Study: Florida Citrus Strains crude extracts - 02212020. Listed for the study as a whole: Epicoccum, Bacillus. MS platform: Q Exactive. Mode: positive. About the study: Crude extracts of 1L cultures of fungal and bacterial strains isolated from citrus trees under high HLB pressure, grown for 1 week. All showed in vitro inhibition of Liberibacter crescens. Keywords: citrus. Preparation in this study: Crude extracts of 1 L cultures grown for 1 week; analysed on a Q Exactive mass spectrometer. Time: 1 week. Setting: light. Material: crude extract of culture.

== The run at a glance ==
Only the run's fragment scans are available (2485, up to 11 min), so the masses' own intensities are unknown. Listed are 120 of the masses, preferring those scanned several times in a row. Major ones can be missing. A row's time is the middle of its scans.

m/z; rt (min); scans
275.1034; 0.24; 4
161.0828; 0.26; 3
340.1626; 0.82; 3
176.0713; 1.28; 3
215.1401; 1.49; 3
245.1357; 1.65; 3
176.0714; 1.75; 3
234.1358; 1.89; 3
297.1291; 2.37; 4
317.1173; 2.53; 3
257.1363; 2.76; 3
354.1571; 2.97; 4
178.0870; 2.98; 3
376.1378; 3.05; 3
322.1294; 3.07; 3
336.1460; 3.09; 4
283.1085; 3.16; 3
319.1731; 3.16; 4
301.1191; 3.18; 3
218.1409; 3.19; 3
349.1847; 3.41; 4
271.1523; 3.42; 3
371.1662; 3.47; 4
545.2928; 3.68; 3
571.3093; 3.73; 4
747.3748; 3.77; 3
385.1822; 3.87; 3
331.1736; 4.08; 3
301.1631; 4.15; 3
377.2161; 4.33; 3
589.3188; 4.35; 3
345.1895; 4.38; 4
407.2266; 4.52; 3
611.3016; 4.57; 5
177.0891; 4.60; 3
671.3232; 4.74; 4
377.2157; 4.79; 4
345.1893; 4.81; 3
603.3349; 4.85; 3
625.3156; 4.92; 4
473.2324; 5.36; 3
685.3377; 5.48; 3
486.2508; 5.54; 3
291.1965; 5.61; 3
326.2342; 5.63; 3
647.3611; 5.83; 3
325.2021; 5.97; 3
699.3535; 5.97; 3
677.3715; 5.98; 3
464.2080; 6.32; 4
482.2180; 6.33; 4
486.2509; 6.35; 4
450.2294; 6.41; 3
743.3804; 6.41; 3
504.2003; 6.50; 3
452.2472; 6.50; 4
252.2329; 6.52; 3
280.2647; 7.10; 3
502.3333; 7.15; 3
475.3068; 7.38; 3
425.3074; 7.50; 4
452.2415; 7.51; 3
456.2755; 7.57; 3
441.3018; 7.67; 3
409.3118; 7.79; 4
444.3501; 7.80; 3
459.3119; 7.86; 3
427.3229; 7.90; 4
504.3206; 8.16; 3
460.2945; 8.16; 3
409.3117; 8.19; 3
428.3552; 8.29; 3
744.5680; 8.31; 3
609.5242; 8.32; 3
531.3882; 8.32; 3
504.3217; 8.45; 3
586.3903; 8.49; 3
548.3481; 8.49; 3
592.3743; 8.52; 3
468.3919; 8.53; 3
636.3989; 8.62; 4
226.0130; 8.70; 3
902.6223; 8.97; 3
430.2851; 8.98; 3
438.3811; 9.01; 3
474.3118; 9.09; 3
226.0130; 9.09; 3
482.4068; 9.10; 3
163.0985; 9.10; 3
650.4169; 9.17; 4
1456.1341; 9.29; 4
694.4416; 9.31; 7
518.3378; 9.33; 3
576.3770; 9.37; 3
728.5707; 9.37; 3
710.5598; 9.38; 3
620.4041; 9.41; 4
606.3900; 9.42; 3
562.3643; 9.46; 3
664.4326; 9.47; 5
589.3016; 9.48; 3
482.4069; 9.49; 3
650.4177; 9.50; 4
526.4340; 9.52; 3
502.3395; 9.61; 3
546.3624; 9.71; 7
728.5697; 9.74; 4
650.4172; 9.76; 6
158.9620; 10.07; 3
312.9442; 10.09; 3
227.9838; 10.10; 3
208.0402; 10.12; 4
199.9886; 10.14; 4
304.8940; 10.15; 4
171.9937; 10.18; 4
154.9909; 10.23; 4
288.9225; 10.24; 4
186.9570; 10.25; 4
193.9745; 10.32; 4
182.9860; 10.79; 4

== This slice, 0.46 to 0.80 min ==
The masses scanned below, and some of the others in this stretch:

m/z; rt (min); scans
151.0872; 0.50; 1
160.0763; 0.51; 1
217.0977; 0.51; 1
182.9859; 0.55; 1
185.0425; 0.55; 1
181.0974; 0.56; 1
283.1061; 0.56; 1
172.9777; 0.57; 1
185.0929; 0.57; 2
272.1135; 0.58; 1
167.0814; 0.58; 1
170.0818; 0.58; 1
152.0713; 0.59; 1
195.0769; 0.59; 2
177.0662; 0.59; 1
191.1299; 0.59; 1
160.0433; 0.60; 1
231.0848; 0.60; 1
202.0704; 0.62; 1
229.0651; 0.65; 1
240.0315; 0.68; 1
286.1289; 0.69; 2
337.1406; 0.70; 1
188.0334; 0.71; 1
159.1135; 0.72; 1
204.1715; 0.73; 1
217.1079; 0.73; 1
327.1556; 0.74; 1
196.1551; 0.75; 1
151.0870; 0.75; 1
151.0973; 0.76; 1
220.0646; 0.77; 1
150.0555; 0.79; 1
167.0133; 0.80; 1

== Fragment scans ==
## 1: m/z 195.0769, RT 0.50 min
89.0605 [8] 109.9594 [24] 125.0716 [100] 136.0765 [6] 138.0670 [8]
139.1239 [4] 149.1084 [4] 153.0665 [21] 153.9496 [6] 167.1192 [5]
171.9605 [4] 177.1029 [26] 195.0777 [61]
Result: Composition C9H11N2O3+; not identified further. This scan alone may not settle the call.
Peak formulas, by exact mass: 195.0777 = C9H11N2O3+ (precursor); 153.0665 = C7H9N2O2+ (loss of C2H2O); 136.0765 = C8H10NO+ (loss of CHNO2); 125.0716 = C6H9N2O+ (loss of C3H2O2)

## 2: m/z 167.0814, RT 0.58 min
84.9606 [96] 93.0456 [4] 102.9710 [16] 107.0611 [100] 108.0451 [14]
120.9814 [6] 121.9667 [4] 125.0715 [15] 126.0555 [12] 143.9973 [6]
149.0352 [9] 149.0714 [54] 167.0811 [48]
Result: Likely formula C8H10N2O2 ([M+H]+, ion C8H11N2O2+).
Peak formulas, by exact mass: 167.0811 = C8H11N2O2+ (precursor); 149.0714 = C8H9N2O+ (loss of H2O); 126.0555 = C6H8NO2+ (loss of C2H3N); 125.0715 = C6H9N2O+ (loss of C2H2O); 108.0451 = C6H6NO+ (loss of C2H5NO); 107.0611 = C6H7N2+ (loss of C2H4O2); 93.0456 = C5H5N2+ (loss of C3H6O2)

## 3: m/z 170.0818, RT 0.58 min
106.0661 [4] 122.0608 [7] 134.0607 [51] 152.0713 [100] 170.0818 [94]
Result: Likely pyridoxine, Cc1ncc(CO)c(CO)c1O (C8H11NO3, [M+H]+).
Peak formulas, by exact mass: 170.0818 = C8H12NO3+ (precursor); 152.0713 = C8H10NO2+ (loss of H2O); 134.0607 = C8H8NO+ (loss of 2 H2O); 122.0608 = C7H8NO+ (loss of CH4O2); 106.0661 = C7H8N+ (loss of CH2O2 + H2O)
Candidates for C8H11NO3 [M+H]+, with the chance of each: pyridoxine, Cc1ncc(CO)c(CO)c1O (0.77); something else (0.23)

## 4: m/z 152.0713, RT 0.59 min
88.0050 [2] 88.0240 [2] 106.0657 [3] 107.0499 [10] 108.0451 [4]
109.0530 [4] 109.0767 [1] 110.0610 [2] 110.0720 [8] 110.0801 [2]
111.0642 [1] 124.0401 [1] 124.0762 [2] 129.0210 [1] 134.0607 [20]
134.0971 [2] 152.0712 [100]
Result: Comes out with scan 3, and the two masses fit one molecule, C8H11NO3, as [M+H]+ there and [M+H-H2O]+ here. So this ion is probably C8H10NO2+.
Peak formulas, by exact mass: 152.0712 = C8H10NO2+ (precursor); 134.0607 = C8H8NO+ (loss of H2O); 124.0762 = C7H10NO+ (loss of CO); 124.0401 = C6H6NO2+ (loss of C2H4); 110.0610 = C6H8NO+ (loss of C2H2O); 109.0530 = C6H7NO+•; 108.0451 = C6H6NO+ (loss of C2H4O); 107.0499 = C7H7O+ (loss of CH3NO); 106.0657 = C7H8N+ (loss of CH2O2)

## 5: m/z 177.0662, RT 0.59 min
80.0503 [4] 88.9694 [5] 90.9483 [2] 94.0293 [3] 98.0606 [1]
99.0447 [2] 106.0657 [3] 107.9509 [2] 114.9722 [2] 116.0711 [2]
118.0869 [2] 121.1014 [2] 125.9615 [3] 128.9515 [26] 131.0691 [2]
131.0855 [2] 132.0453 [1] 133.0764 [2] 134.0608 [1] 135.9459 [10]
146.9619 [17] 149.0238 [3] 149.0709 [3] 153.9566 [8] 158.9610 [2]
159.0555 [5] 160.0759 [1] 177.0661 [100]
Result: Losses from the precursor: H2O to 159.0555, CO to 149.0709. Small ions: 133.0764 C8H9N2+, 106.0657 C7H8N+, 98.0606 C5H8NO+, 94.0293 C5H4NO+, 80.0503 C5H6N+. No formula scored well. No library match.

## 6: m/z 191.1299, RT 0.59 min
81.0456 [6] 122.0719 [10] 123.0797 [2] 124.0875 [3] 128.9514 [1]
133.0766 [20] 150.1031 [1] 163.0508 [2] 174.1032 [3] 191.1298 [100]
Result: Composition C10H15N4+; not identified further.
Peak formulas, by exact mass: 191.1298 = C10H15N4+ (precursor); 174.1032 = C10H12N3+ (loss of NH3); 150.1031 = C8H12N3+ (loss of C2H3N); 133.0766 = C8H9N2+ (loss of C2H6N2); 124.0875 = C6H10N3+ (loss of C4H5N); 122.0719 = C6H8N3+ (loss of C4H7N); 81.0456 = C4H5N2+

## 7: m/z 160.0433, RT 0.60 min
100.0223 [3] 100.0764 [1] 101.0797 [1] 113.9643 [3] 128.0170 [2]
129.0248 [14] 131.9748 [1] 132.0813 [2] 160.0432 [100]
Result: Losses from the precursor: CH4O to 128.0170, C2H4O2 to 100.0223. Tentative formulas, best first: C6H10NO2S+ 0.63. Assuming C6H10NO2S+: assigned product ions: 128.0170 C5H6NOS+, 100.0764 C5H10NO+, 100.0223 C4H6NS+. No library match.

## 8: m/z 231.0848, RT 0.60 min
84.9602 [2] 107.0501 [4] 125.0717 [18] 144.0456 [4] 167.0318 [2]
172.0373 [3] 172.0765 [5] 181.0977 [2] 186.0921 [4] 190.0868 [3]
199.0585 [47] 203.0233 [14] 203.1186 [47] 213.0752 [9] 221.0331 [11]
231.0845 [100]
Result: Losses from the precursor: H2O to 213.0752, CH4O to 199.0585. Small ions: 125.0717 C6H9N2O+, 107.0501 C7H7O+. No formula scored well. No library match.

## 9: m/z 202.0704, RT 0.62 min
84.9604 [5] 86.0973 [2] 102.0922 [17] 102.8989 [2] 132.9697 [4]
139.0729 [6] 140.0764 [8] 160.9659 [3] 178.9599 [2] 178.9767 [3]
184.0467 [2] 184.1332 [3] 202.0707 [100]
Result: Best ion formula, uncertain: C7H9N5NaO+. Another ion of the same compound would help confirm this.

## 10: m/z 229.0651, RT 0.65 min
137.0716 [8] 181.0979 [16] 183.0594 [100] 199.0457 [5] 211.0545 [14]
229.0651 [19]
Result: Composition C9H13N2O3S+; not identified further. Class: Carboxylic acids and derivatives.
Peak formulas, by exact mass: 229.0651 = C9H13N2O3S+ (precursor); 211.0545 = C9H11N2O2S+ (loss of H2O); 183.0594 = C8H11N2OS+ (loss of CH2O2); 181.0979 = C9H13N2O2+ (loss of OS); 137.0716 = C7H9N2O+ (loss of C2H4O2S)

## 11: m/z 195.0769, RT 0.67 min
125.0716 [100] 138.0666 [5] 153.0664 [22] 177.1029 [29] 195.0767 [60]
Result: Composition C9H11N2O3+; not identified further.
Peak formulas, by exact mass: 195.0767 = C9H11N2O3+ (precursor); 153.0664 = C7H9N2O2+ (loss of C2H2O); 125.0716 = C6H9N2O+ (loss of C3H2O2)
Candidates for C9H12N2O4 [M+H-H2O]+, with the chance of each: O=C(O)CC1NC(=O)C2CCCN2C1=O (0.45); something else (0.55)

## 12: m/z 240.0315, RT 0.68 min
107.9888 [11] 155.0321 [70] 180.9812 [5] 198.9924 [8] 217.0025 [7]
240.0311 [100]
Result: Best ion formula, uncertain: C8H11NNaO4S+. This scan alone may not settle the call.
Peak formulas, by exact mass: 240.0311 = C8H11NNaO4S+ (precursor); 155.0321 = C5H8NaO4+ (loss of C3H3NS); 107.9888 = C3H3NNaS+

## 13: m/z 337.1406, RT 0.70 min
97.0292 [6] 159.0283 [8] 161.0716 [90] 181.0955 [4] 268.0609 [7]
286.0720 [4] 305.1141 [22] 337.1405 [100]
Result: Best ion formula, uncertain: C16H21N2O6+. The call may need more than this one scan.
Peak formulas, by exact mass: 337.1405 = C16H21N2O6+ (precursor); 305.1141 = C15H17N2O5+ (loss of CH4O); 161.0716 = C9H9N2O+; 97.0292 = C5H5O2+

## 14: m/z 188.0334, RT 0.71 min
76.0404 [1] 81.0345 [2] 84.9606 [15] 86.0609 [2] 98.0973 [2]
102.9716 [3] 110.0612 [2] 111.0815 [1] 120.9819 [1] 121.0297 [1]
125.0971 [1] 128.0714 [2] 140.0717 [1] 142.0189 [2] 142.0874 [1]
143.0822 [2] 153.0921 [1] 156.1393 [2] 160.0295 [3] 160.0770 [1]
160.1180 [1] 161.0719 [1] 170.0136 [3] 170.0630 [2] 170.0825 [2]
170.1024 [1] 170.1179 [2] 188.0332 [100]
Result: Small ions: 81.0345 C5H5O+. No formula scored well. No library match.

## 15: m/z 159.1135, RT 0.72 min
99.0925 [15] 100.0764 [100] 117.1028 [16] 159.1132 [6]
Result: Likely N-(3-acetamidopropyl)acetamide, CC(=O)NCCCNC(C)=O (C7H14N2O2, [M+H]+). Class: Carboxylic acids and derivatives.
Peak formulas, by exact mass: 159.1132 = C7H15N2O2+ (precursor); 117.1028 = C5H13N2O+ (loss of C2H2O); 100.0764 = C5H10NO+ from *CCCNC(C)=O; 99.0925 = C5H11N2+ (loss of C2H4O2)
Candidates for C7H14N2O2 [M+H]+, with the chance of each: N-(3-acetamidopropyl)acetamide, CC(=O)NCCCNC(C)=O (0.72); something else (0.28)

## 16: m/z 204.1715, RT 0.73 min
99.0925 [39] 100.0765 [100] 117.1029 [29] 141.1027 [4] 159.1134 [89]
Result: Best ion formula, uncertain: C9H22N3O2+.
Peak formulas, by exact mass: 159.1134 = C7H15N2O2+ (loss of C2H7N); 141.1027 = C7H13N2O+; 117.1029 = C5H13N2O+ (loss of C4H9NO); 100.0765 = C5H10NO+; 99.0925 = C5H11N2+

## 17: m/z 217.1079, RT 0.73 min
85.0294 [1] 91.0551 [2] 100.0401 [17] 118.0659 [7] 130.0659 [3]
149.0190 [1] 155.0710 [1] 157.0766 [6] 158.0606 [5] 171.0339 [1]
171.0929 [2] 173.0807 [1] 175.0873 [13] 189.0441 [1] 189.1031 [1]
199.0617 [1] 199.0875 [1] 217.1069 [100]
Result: Best ion formula, uncertain: C10H17O5+. The call may need more than this one scan.

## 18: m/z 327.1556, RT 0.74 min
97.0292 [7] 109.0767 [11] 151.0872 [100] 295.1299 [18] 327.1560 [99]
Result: Best ion formula, uncertain: C15H23N2O6+. Another ion of the same compound would help confirm this.
Peak formulas, by exact mass: 327.1560 = C15H23N2O6+ (precursor); 295.1299 = C14H19N2O5+ (loss of CH4O); 151.0872 = C8H11N2O+; 109.0767 = C6H9N2+; 97.0292 = C5H5O2+

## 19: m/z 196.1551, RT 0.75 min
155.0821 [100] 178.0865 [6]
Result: Best ion formula, uncertain: C8H22NO4+. The call may need more than this one scan. Some main peaks are unassigned, so the spectrum may be mixed.

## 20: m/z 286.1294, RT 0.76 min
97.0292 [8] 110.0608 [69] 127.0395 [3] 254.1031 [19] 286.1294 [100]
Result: Likely formula C13H19NO6 ([M+H]+, ion C13H20NO6+).
Peak formulas, by exact mass: 286.1294 = C13H20NO6+ (precursor); 254.1031 = C12H16NO5+ (loss of CH4O); 127.0395 = C6H7O3+; 110.0608 = C6H8NO+; 97.0292 = C5H5O2+
Candidates for C13H19NO6 [M+H]+, with the chance of each: COC1C(CO)OC(Oc2ccc(N)cc2)C(O)C1O (0.05); 2-(4-aminophenoxy)-6-(methoxymethyl)oxane-3,4,5-triol, COCC1OC(Oc2ccc(N)cc2)C(O)C(O)C1O (0.04); COC1C(O)C(CO)OC(Oc2ccc(N)cc2)C1O (0.04); something else (0.87)

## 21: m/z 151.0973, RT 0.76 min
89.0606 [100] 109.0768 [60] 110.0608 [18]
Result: Likely Triethylene glycol, OCCOCCOCCO (C6H14O4, [M+H]+). Class: Organooxygen compounds.
Peak formulas, by exact mass: 89.0606 = C4H9O2+ from *CCOCCO
Candidates for C6H14O4 [M+H]+, with the chance of each: Triethylene glycol, OCCOCCOCCO (0.77); something else (0.23)

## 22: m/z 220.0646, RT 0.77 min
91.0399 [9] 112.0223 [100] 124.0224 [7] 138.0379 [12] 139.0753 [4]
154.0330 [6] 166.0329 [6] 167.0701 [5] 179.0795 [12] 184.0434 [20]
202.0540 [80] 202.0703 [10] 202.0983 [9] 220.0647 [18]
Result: Likely formula C8H13NO4S ([M+H]+, ion C8H14NO4S+).
Peak formulas, by exact mass: 220.0647 = C8H14NO4S+ (precursor); 202.0540 = C8H12NO3S+ (loss of H2O); 184.0434 = C8H10NO2S+ (loss of 2 H2O); 166.0329 = C8H8NOS+ (loss of 3 H2O); 154.0330 = C7H8NOS+; 139.0753 = C8H11O2+ (loss of H3NO2S); 138.0379 = C7H8NS+; 124.0224 = C6H6NS+; 112.0223 = C5H6NS+; 91.0399 = C3H7O3+
Candidates for C8H13NO4S [M+H]+, with the chance of each: CC1=NC2C(OC(CO)C(O)C2O)S1 (0.44); something else (0.56)

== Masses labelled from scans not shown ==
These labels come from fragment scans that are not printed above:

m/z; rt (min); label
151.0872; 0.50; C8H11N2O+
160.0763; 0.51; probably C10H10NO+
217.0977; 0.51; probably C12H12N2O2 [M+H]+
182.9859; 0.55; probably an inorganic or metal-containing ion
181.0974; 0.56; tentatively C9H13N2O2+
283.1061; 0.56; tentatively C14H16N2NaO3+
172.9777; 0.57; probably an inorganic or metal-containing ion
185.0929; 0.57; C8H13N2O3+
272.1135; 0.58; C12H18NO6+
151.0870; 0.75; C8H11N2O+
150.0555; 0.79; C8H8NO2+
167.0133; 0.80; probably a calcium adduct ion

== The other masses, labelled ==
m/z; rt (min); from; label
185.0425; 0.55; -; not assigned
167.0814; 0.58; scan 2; probably C8H10N2O2 [M+H]+
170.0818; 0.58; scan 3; likely pyridoxine, C8H11NO3 [M+H]+
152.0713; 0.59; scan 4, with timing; probably [M+H-H2O]+ of the molecule that gives 170.0818 (likely pyridoxine)
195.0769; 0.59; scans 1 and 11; probably C9H11N2O3+
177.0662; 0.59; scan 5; not assigned
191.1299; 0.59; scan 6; C10H15N4+
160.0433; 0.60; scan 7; not assigned
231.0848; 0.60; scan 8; not assigned
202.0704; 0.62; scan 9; tentatively C7H9N5NaO+
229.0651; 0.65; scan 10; C9H13N2O3S+
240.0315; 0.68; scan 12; tentatively C8H11NNaO4S+
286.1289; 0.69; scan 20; probably C13H19NO6 [M+H]+
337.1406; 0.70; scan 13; tentatively C16H21N2O6+
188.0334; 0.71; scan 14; not assigned
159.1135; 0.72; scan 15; likely N-(3-acetamidopropyl)acetamide, C7H14N2O2 [M+H]+
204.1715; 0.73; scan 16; tentatively C9H22N3O2+
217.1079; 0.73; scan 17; tentatively C10H17O5+
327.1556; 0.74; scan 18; tentatively C15H23N2O6+
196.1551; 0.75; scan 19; tentatively C8H22NO4+ (the spectrum may be mixed)
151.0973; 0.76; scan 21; likely Triethylene glycol, C6H14O4 [M+H]+, usually a lab contaminant
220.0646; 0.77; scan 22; probably C8H13NO4S [M+H]+

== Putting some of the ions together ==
- At 0.58 min, 2 masses probably come from one molecule, likely pyridoxine (C8H11NO3): 170.0818 [M+H]+ and 152.0713 [M+H-H2O]+.